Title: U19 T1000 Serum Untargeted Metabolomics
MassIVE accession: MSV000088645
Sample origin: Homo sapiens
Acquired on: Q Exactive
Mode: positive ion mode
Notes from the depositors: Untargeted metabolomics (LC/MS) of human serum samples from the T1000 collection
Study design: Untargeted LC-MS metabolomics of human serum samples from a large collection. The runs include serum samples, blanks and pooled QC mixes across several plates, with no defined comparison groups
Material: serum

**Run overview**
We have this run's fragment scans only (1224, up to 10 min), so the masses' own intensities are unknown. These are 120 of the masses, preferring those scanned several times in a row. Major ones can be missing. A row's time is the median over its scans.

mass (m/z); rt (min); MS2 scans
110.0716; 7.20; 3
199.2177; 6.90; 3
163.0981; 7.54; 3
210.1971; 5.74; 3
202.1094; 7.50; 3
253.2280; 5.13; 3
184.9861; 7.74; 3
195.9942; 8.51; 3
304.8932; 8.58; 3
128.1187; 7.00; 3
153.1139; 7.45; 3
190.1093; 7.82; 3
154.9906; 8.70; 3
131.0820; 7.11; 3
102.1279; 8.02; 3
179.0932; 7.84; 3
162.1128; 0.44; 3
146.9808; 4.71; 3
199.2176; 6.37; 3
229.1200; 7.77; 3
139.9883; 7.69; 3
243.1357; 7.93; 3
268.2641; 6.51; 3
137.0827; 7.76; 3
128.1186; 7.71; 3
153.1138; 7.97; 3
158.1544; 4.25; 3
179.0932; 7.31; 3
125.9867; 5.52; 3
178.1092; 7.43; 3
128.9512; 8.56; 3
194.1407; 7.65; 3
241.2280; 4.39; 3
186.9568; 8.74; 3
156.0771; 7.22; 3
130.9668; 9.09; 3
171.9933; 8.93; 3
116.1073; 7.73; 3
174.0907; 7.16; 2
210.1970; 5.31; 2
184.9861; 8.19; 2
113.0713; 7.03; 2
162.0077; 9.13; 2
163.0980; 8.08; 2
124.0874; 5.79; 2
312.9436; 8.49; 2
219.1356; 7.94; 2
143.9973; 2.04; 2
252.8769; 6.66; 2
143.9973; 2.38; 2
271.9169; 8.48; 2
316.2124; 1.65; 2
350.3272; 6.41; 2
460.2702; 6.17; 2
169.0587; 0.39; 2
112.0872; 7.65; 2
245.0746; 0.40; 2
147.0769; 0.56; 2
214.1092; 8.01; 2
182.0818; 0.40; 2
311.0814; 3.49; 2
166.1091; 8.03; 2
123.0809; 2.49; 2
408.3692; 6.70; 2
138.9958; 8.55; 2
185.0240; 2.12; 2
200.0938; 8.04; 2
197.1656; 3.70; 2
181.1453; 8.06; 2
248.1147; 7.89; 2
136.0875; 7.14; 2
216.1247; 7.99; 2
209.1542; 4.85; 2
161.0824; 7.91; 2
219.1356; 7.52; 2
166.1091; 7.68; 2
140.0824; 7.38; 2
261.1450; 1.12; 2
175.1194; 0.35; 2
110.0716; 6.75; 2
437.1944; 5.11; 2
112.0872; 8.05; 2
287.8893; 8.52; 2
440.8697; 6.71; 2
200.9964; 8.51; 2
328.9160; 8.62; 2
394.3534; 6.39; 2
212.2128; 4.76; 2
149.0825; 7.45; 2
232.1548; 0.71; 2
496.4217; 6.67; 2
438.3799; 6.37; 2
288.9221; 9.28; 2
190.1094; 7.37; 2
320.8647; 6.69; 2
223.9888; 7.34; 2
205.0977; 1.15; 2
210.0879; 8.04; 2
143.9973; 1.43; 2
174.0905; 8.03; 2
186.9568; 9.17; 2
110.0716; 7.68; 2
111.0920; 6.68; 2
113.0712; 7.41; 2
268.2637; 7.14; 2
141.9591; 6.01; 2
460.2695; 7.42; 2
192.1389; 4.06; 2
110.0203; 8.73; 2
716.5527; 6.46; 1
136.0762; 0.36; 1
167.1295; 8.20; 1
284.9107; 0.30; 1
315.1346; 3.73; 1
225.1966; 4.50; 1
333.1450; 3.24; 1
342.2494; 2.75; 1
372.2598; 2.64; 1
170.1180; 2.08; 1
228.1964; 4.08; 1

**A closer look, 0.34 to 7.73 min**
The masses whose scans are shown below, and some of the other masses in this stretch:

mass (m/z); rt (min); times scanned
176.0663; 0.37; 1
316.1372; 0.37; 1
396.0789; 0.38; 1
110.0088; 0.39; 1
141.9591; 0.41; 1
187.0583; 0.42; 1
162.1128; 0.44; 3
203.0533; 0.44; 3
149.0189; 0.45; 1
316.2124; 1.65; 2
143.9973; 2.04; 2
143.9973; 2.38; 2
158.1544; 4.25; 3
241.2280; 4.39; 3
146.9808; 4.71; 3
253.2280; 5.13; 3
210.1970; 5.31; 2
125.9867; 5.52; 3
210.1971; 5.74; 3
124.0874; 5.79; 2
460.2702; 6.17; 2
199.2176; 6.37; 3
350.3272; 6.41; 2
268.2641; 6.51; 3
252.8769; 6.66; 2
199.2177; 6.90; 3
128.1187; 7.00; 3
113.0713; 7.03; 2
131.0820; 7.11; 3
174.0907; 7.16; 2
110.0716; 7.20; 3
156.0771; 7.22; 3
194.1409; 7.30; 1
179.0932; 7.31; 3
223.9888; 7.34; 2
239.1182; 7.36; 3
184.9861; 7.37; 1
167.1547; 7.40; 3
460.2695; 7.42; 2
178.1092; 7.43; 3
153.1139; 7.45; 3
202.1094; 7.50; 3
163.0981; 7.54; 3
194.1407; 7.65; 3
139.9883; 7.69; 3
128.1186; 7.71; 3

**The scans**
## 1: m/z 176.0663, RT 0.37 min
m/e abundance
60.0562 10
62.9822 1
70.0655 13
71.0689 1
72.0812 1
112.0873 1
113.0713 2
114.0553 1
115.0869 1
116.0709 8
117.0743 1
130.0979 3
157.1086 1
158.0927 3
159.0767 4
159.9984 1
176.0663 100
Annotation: Low-mass fragments fit 113.0713 C5H9N2O+.

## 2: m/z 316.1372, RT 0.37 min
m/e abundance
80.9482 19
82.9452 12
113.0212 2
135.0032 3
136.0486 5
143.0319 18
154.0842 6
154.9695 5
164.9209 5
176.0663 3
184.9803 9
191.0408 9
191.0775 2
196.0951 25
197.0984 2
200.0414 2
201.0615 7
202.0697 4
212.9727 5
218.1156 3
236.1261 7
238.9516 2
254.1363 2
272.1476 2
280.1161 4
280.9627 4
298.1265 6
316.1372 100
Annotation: Likely CC(C)CC(NC(C=O)C(O)C(O)C(O)CO)C(=O)O or a close isomer (C12H23NO7, [M+Na]+). (p = 0.75). Likely class: Carboxylic acids and derivatives.
Peaks: 113.0212 C3H6NaO3+ | 143.0319 C4H8NaO4+ (loss of C8H15NO3) | 154.0842 C6H13NNaO2+ (loss of C6H10O5) | 196.0951 C8H15NNaO3+ (loss of C4H8O4) | 202.0697 C6H13NNaO5+ (loss of C6H10O2) | 236.1261 C11H19NNaO3+ (loss of CH4O4) | 254.1363 C11H21NNaO4+ (loss of CH2O3) | 272.1476 C11H23NNaO5+ (loss of CO2) | 298.1265 C12H21NNaO6+ (loss of H2O) | 316.1372 precursor
Ranked candidates for C12H23NO7 [M+Na]+: 0.24 CC(C)CC(NC(C=O)C(O)C(O)C(O)CO)C(=O)O | 0.04 CCC(C)C(NC(C=O)C(O)C(O)C(O)CO)C(=O)O (in silico) | 0.72 not listed

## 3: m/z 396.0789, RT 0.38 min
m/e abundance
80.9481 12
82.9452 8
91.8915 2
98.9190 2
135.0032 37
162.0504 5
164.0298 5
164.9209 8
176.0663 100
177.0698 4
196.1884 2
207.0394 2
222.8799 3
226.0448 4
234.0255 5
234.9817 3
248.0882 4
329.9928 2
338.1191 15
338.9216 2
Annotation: Formula candidates: C15H20FKN3O4S+, score 0.44; C17H19ClN3O4S+, score 0.20.

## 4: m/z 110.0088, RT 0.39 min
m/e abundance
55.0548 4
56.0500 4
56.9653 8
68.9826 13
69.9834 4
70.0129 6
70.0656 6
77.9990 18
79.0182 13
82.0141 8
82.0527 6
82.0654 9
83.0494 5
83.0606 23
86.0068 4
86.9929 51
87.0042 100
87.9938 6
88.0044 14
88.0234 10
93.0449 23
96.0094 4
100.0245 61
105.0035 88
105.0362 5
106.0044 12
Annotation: Likely magnesium adduct ion: MgC3H4NO2+. (p = 0.94)

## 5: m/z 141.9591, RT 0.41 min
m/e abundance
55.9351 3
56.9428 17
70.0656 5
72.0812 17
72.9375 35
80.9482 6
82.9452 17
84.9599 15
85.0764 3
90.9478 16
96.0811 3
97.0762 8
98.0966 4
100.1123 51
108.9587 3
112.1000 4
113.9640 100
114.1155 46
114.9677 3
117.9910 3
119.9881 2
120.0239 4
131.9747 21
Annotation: Reads as inorganic or metal-containing ion. (p = 0.80)

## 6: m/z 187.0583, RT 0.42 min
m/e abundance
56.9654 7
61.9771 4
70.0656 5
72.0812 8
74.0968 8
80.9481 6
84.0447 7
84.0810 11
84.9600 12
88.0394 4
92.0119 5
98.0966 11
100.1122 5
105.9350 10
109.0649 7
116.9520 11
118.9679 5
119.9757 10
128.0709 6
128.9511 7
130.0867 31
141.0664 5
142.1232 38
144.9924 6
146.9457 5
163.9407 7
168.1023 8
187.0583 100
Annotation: Low-mass fragments fit 141.0664 C6H9N2O2+, 109.0649 C7H9O+, 84.0447 C4H6NO+. Commonly read as 84.0447 (glutamate or glutamine fragment), though other structures fit.

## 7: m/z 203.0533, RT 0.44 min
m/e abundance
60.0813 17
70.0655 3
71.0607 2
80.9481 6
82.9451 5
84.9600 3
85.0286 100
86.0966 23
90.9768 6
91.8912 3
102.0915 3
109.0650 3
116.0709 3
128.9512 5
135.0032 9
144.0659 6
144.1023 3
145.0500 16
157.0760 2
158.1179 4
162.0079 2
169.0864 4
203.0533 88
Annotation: Low-mass fragments fit 85.0286 C4H5O2+. Commonly read as 85.0286 (the acylcarnitine marker), though other structures fit.

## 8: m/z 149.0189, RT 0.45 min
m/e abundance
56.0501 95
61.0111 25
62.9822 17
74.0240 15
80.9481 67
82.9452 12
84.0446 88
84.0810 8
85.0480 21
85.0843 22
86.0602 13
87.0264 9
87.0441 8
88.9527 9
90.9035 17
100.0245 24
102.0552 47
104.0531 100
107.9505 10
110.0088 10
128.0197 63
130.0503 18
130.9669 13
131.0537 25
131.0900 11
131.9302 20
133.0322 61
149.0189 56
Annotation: Low-mass fragments fit 74.0240 C2H4NO2+.

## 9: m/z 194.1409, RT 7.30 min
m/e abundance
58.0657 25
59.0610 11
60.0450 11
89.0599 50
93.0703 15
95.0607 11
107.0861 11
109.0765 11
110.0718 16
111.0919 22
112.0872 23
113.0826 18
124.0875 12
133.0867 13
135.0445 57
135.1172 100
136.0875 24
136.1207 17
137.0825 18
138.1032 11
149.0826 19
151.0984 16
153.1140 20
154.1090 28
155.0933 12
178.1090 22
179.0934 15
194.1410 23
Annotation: Tentative composition C9H16N5+. Another ion of the same compound would help confirm this. (p = 0.88).
Peaks: 58.0657 C3H8N+ (loss of C6H8N4) | 59.0610 C2H7N2+ (loss of C7H9N3) | 95.0607 C5H7N2+ (loss of C4H9N3) | 109.0765 C6H9N2+ (loss of C3H7N3) | 110.0718 C5H8N3+ (loss of C4H8N2) | 111.0919 C6H11N2+ (loss of C3H5N3) | 112.0872 C5H10N3+ (loss of C4H6N2) | 113.0826 C4H9N4+ (loss of C5H7N) | 124.0875 C6H10N3+ (loss of C3H6N2) | 136.0875 C7H10N3+ (loss of C2H6N2) | 137.0825 C6H9N4+ (loss of C3H7N) | 138.1032 C7H12N3+ (loss of C2H4N2) | 149.0826 C7H9N4+ (loss of C2H7N) | 151.0984 C7H11N4+ (loss of C2H5N) | 153.1140 C7H13N4+ (loss of C2H3N) | 154.1090 C6H12N5+ (loss of C3H4) | 178.1090 C8H12N5+ (loss of CH4) | 194.1410 precursor

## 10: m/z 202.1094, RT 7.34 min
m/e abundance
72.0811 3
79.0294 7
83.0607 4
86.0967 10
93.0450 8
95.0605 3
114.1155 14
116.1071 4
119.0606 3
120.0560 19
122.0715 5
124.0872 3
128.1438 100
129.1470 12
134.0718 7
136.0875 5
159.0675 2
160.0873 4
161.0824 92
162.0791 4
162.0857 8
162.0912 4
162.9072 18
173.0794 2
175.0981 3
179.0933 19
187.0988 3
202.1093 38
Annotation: Composition C10H12N5+; not identified further. Some main peaks are unassigned, so the spectrum may be mixed.

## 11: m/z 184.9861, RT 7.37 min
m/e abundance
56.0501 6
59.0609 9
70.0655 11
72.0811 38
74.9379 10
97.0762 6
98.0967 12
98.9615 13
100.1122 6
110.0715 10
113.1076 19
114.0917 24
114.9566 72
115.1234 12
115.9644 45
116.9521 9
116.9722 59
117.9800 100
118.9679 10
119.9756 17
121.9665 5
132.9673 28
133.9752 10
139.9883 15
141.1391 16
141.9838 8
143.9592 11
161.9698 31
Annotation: Unassigned.

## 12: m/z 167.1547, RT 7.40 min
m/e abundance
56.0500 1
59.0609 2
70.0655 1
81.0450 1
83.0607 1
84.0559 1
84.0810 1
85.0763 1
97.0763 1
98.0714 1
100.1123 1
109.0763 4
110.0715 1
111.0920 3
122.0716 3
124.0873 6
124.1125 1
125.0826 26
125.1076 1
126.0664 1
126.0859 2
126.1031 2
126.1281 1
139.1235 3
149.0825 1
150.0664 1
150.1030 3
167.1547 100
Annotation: Tentative composition C10H19N2+. Possibly formed in the source.

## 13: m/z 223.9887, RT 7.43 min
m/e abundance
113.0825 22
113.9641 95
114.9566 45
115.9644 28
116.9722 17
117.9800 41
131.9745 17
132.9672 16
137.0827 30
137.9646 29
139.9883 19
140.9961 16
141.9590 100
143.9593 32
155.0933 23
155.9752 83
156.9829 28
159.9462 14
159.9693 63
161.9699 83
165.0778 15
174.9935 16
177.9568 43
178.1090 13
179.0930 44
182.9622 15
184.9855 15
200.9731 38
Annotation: Reads as inorganic or metal-containing ion. (p = 0.80)

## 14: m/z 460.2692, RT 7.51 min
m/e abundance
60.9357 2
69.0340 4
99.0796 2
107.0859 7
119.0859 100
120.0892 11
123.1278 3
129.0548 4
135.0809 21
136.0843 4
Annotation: Tentative composition C26H38NO6+. This scan alone may not settle the call. (p = 0.71).
Peaks: 107.0859 C8H11+ | 119.0859 C9H11+ | 135.0809 C9H11O+

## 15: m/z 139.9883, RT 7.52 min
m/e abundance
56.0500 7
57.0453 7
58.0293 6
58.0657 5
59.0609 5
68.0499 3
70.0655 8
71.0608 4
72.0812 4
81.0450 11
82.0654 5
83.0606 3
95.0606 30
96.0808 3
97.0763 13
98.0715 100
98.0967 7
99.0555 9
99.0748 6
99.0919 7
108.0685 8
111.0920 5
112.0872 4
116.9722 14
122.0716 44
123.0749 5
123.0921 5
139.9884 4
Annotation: No annotation.

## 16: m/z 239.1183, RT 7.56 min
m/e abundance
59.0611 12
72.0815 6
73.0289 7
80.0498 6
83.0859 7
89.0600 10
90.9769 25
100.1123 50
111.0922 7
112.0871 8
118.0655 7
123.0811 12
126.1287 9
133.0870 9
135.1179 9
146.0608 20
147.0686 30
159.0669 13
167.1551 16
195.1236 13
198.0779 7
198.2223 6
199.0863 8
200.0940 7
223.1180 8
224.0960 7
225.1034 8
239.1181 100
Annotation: Tentative composition C15H15N2O+. This scan alone may not settle the call.

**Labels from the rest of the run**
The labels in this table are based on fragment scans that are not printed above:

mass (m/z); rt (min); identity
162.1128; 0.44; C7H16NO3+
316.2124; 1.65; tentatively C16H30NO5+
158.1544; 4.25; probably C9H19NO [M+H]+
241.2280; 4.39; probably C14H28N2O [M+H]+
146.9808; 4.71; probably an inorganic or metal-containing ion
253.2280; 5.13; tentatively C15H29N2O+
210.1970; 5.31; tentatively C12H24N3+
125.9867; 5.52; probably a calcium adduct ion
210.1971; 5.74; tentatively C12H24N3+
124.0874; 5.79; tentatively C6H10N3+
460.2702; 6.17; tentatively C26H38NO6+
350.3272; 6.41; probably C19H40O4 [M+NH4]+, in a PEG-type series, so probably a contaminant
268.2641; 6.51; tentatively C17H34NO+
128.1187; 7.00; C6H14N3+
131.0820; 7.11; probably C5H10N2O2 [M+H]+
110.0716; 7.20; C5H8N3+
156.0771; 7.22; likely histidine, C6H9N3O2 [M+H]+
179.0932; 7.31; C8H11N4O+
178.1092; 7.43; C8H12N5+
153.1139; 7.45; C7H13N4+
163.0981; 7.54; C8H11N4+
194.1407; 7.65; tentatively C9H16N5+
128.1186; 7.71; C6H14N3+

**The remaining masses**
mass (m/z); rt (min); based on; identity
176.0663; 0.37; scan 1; no label
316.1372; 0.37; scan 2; likely CC(C)CC(NC(C=O)C(O)C(O)C(O)CO)C(=O)O or an isomer, C12H23NO7 [M+Na]+
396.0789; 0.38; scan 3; no label
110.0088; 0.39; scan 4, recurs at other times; probably a magnesium adduct ion (perhaps background, or a peak's tail)
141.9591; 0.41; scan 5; probably an inorganic or metal-containing ion
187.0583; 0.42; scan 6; no label
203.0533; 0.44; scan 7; no label
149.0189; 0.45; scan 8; no label
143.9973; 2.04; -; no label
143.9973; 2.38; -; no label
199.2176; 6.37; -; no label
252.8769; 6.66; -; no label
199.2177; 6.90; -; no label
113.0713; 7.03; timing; probably [M+H-H2O]+ of the molecule that gives 131.0820 (C5H10N2O2)
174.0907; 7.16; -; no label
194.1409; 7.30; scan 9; tentatively C9H16N5+
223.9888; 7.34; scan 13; probably an inorganic or metal-containing ion
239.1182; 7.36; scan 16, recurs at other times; tentatively C15H15N2O+ (perhaps background, or a peak's tail)
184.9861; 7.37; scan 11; no label
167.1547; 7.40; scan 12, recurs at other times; tentatively C10H19N2+ (perhaps background, or a peak's tail)
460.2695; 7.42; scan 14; tentatively C26H38NO6+
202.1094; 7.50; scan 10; probably C10H12N5+ (the spectrum may be mixed)
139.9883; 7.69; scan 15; no label

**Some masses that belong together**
- At 7.11 min, 2 masses probably come from one molecule, C5H10N2O2: 131.0820 [M+H]+ and 113.0713 [M+H-H2O]+.